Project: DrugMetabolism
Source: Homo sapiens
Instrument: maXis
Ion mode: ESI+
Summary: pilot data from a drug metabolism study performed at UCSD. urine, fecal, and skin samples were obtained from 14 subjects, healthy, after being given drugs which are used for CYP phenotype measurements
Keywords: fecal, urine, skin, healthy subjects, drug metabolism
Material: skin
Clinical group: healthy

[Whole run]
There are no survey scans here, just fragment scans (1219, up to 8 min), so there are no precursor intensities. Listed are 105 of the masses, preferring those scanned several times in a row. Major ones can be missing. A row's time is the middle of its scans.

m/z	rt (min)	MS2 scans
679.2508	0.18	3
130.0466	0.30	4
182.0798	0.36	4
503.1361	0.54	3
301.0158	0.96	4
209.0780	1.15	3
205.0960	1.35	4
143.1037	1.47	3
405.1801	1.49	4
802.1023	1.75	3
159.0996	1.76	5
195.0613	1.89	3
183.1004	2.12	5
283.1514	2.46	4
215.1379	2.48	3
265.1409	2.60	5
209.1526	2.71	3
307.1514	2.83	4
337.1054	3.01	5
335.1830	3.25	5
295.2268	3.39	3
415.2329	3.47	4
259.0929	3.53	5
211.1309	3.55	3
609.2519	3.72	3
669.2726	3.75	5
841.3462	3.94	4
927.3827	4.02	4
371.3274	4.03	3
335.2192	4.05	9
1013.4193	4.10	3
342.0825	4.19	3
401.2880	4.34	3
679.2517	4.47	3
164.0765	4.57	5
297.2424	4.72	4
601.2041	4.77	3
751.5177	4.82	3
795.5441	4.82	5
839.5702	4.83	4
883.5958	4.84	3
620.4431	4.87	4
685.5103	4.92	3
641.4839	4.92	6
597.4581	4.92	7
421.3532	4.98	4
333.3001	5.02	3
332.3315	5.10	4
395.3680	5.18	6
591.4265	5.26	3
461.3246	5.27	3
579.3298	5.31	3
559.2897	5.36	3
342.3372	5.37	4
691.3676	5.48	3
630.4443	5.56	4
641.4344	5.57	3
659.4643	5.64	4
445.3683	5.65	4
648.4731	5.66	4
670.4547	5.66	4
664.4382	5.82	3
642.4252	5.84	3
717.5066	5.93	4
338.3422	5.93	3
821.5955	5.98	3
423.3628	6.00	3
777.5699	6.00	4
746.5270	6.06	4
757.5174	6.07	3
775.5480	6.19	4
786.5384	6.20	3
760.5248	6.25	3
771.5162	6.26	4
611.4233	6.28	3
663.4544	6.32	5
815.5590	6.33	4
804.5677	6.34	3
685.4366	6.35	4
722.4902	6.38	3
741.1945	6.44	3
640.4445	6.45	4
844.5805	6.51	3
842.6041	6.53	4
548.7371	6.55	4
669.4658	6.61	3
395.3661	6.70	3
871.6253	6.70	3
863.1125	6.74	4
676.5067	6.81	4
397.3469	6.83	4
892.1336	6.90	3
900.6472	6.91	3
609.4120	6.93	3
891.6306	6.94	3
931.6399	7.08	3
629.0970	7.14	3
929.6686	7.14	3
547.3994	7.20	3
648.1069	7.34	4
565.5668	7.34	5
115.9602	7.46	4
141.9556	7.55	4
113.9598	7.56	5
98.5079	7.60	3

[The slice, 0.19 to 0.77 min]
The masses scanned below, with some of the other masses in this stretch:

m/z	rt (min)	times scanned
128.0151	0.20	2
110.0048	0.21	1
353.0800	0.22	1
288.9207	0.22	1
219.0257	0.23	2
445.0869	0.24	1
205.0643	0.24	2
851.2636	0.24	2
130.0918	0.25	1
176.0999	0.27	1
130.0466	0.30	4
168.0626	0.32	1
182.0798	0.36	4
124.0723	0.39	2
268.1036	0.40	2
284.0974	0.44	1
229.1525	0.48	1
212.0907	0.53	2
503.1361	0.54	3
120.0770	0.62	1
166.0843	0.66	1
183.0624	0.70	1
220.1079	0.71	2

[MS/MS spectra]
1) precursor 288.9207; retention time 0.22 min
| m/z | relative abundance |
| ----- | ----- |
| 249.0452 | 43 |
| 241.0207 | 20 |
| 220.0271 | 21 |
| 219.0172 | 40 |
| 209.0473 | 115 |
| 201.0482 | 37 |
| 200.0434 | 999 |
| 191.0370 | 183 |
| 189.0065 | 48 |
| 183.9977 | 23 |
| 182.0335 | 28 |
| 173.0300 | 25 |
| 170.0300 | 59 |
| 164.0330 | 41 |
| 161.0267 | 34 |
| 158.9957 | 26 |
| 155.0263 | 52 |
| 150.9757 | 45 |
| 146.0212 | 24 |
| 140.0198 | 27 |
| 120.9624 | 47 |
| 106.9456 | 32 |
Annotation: Likely inorganic or metal-containing ion. This scan alone may not settle the call. Confidence 0.75.

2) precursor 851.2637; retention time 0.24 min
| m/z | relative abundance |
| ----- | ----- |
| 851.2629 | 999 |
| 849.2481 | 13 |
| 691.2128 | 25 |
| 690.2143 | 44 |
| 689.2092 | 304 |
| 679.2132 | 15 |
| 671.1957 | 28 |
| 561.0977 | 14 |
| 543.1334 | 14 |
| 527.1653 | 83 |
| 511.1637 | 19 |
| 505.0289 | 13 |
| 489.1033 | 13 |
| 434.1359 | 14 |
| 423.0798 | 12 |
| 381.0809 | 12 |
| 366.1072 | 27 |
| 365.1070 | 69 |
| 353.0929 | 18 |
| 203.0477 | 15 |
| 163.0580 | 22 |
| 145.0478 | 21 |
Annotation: Ion formula probably C30H52NaO26+. Confidence 0.80.
Annotated peaks:
  m/z 851.2629 precursor
  m/z 689.2092 C24H42NaO21+
  m/z 679.2132 C21H43O24+
  m/z 671.1957 C24H40NaO20+
  m/z 543.1334 C16H31O20+
  m/z 163.0580 C6H11O5+

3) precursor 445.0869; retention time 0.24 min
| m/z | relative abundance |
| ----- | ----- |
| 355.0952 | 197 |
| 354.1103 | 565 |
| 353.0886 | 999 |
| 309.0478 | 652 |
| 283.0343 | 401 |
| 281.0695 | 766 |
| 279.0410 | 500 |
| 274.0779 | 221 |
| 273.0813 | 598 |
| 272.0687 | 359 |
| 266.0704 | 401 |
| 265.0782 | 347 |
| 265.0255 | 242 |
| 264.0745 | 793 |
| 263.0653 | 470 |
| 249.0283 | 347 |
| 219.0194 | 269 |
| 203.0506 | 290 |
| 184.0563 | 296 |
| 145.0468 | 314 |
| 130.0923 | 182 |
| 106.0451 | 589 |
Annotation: Likely metal adduct ion. This scan alone may not settle the call. Confidence 0.84.

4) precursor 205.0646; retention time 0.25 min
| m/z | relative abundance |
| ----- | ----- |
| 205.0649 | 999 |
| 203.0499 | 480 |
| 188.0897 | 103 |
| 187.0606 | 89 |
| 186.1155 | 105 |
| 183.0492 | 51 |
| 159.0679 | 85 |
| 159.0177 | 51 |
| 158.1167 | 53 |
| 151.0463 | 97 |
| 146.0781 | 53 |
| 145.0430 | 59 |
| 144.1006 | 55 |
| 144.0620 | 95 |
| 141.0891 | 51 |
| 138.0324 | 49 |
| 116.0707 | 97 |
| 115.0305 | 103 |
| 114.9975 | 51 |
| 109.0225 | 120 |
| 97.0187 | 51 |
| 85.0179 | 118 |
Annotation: Losses from the precursor: C2H4O2 to 145.0430. Fragments with one fitting formula: 116.0707 C5H10NO2+.

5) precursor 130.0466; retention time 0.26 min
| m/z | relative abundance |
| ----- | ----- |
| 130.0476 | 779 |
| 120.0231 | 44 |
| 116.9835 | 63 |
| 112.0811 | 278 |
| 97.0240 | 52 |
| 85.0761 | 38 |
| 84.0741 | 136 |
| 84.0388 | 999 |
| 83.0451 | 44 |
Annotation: The ion is C3H9NNaO3+. This scan alone may not settle the call.

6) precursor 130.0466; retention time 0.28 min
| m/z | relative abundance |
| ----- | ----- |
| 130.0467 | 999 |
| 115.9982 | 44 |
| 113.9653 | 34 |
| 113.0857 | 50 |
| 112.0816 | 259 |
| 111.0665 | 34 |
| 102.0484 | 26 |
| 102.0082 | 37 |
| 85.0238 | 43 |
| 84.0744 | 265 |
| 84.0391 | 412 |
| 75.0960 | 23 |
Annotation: The ion is C3H9NNaO3+. This scan alone may not settle the call.

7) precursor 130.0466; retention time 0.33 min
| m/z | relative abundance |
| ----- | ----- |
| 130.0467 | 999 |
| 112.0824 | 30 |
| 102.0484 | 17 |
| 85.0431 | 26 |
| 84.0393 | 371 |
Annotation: The ion is C3H9NNaO3+. This scan alone may not settle the call.

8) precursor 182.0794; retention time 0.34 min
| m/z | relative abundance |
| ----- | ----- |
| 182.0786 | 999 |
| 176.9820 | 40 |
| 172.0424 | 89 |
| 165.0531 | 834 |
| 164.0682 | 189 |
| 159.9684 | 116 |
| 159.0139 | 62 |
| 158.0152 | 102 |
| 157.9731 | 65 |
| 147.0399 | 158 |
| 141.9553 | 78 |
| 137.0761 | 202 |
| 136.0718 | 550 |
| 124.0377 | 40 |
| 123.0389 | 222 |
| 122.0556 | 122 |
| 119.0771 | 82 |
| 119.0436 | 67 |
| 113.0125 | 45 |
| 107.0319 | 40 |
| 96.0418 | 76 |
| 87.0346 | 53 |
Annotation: The ion is C9H12NO3+. This scan alone may not settle the call.

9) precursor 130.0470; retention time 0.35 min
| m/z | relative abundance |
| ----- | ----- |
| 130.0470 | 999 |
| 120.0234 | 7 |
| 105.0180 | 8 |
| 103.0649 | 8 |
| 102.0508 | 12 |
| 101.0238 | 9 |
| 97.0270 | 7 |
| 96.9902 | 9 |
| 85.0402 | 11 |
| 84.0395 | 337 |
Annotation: The ion is C3H9NNaO3+. This scan alone may not settle the call.

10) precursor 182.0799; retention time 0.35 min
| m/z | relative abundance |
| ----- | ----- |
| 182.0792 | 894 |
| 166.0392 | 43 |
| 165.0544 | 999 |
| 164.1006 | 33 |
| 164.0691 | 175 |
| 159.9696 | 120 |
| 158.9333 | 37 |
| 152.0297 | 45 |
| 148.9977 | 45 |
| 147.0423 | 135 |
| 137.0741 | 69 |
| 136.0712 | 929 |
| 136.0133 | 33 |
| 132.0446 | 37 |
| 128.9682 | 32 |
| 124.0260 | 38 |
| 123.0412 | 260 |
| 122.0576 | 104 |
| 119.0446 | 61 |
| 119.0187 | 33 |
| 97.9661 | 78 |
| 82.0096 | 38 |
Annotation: The ion is C9H12NO3+. This scan alone may not settle the call.

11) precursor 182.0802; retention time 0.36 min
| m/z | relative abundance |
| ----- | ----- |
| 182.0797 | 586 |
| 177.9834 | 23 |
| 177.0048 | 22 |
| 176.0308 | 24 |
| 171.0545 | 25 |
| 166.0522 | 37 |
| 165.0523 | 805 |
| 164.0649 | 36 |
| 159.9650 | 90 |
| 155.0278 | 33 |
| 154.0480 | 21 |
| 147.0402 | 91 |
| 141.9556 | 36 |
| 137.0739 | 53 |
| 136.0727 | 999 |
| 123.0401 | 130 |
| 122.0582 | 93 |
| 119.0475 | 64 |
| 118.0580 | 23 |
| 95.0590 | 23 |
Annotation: The ion is C9H12NO3+. This scan alone may not settle the call.

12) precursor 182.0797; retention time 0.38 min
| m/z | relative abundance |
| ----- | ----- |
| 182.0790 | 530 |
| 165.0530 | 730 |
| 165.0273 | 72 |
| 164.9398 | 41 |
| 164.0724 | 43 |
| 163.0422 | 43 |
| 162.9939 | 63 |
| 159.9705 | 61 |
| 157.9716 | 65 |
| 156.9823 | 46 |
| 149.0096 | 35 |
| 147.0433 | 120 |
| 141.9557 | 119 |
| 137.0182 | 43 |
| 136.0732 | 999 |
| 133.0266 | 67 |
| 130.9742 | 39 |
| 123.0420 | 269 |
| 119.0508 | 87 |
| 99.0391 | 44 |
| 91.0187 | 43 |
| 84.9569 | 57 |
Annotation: The ion is C9H12NO3+. This scan alone may not settle the call. Confidence 0.98.
Annotated peaks:
  m/z 182.0790 precursor
  m/z 165.0530 C9H9O3+ loss of NH3
  m/z 147.0433 C9H7O2+ loss of H2O + NH3
  m/z 133.0266 C8H5O2+
  m/z 123.0420 C7H7O2+ loss of C2H5NO

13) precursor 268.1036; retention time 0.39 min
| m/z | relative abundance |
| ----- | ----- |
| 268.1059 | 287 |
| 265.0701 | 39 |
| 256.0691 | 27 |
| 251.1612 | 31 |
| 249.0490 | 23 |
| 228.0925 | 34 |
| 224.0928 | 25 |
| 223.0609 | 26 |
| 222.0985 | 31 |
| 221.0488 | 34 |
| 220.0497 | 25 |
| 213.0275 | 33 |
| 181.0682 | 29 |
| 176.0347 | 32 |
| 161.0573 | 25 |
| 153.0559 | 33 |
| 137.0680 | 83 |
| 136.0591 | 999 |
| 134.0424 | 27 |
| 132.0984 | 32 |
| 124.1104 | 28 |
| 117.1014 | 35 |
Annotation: Ion formula probably C10H14N5O4+. Confidence 0.66.
Annotated peaks:
  m/z 268.1059 precursor
  m/z 136.0591 C4H10NO4+
Candidates for C10H13N5O4 [M+H]+, with the chance of each:
  Adenosine, Nc1ncnc2c1ncn2C1OC(CO)C(O)C1O: 0.26
  none of these: 0.74

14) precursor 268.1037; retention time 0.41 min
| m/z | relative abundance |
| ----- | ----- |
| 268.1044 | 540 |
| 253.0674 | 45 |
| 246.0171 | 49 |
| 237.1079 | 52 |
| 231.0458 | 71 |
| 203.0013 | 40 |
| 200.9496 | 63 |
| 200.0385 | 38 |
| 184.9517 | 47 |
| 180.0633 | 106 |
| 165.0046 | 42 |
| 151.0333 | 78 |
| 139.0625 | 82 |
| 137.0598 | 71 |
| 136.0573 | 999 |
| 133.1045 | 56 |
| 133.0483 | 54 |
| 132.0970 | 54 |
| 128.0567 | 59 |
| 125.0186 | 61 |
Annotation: C10H14N5O4+; most likely C10H13N5O4 as [M+H]+. No structure assigned. Confidence 0.70.
Annotated peaks:
  m/z 268.1044 precursor
  m/z 133.0483 C5H9O4+
Candidates for C10H13N5O4 [M+H]+, with the chance of each:
  Adenosine, Nc1ncnc2c1ncn2C1OC(CO)C(O)C1O: 0.16
  2-(6-aminopurin-9-yl)-5-methoxyoxolane-3,4-diol, COC1OC(n2cnc3c(N)ncnc32)C(O)C1O: 0.05
  none of these: 0.79

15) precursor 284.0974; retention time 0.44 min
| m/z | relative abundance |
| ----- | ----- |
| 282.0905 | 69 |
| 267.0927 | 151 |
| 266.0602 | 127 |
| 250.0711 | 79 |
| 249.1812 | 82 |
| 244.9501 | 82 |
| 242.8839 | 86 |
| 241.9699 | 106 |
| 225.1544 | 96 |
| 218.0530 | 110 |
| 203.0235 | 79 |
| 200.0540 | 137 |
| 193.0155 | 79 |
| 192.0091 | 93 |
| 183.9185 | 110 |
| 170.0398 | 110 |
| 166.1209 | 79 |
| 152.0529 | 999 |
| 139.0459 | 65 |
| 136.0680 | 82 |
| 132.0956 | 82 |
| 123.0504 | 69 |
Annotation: C10H14N5O5+; most likely C10H13N5O5 as [M+H]+. No structure assigned. This scan alone may not settle the call. Confidence 0.77.

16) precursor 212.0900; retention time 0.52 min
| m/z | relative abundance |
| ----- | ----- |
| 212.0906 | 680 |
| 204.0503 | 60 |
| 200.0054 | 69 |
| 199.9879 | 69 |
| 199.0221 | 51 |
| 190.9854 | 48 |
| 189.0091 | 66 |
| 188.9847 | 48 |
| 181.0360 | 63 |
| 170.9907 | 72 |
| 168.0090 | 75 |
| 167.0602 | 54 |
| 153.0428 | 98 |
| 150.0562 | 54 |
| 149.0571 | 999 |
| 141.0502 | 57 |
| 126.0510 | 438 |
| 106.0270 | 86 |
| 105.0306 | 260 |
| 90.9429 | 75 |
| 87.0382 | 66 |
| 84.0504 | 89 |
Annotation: C10H14NO4+; most likely C10H10O4 as [M+NH4]+. No structure assigned. Much of the strong signal is not assigned to this ion.

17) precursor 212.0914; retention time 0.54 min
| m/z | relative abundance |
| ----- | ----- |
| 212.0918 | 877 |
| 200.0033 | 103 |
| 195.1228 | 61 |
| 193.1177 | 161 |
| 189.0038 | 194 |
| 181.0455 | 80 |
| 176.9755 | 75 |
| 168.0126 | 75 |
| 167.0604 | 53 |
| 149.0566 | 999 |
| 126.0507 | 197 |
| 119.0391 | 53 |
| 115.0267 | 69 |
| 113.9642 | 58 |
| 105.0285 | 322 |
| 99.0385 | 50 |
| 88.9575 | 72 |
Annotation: Ion formula probably C10H14NO4+. Much of the strong signal is not assigned to this ion.

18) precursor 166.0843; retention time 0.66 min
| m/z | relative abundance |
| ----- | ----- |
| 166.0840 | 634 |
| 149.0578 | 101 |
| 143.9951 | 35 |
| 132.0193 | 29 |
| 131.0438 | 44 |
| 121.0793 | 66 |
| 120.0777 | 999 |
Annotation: Tentative formulas, best first: C7H13NNaO2+ 0.12. Losses from the precursor: NH3 to 149.0578, CH2O2 to 120.0777.

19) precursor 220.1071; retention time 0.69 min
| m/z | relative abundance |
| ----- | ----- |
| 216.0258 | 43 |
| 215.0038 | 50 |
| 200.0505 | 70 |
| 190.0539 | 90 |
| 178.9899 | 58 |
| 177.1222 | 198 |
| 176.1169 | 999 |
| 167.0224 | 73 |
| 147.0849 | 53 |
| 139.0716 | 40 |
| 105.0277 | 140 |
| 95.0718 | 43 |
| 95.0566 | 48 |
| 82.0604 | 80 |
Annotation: Tentative formulas, best first: C11H14N3O2+ 0.11. Losses from the precursor: CO2 to 176.1169.

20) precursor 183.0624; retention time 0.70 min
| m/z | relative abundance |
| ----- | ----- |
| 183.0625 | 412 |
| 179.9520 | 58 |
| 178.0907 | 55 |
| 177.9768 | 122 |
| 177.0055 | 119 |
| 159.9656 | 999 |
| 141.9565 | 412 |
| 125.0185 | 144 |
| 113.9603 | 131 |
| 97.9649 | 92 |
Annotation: Likely inorganic or metal-containing ion. Confidence 0.80.

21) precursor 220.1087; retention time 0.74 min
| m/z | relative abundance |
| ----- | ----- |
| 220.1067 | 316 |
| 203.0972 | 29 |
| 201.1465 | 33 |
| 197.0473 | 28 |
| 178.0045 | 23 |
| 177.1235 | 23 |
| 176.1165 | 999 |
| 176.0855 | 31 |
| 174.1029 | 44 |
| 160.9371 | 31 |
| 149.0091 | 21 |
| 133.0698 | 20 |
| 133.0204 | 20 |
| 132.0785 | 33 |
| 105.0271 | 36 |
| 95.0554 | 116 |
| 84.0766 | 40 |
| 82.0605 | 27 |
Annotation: Tentative formulas, best first: C11H14N3O2+ 0.27.

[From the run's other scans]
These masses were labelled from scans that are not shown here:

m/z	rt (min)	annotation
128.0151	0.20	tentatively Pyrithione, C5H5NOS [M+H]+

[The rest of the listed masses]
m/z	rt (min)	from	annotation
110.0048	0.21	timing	probably [M+H-H2O]+ of the molecule that gives 128.0151 (tentatively Pyrithione)
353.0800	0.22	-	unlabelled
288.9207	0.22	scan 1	probably an inorganic or metal-containing ion
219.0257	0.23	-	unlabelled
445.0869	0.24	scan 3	probably a metal adduct ion
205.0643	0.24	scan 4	unlabelled
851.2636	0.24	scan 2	tentatively C30H52NaO26+
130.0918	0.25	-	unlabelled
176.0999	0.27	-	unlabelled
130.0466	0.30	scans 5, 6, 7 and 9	probably C3H9NNaO3+
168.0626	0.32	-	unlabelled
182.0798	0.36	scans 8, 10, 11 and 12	probably C9H12NO3+
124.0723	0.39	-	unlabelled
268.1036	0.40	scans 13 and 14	probably C10H13N5O4 [M+H]+
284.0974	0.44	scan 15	probably C10H13N5O5 [M+H]+
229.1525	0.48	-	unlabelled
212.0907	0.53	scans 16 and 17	probably C10H10O4 [M+NH4]+ (the spectrum may be mixed)
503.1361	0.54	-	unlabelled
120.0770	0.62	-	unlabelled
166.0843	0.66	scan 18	unlabelled
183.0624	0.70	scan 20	probably an inorganic or metal-containing ion
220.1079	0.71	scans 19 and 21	unlabelled

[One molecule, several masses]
- At 0.20 min, 2 masses probably come from one molecule, tentatively Pyrithione (C5H5NOS): 128.0151 [M+H]+ and 110.0048 [M+H-H2O]+.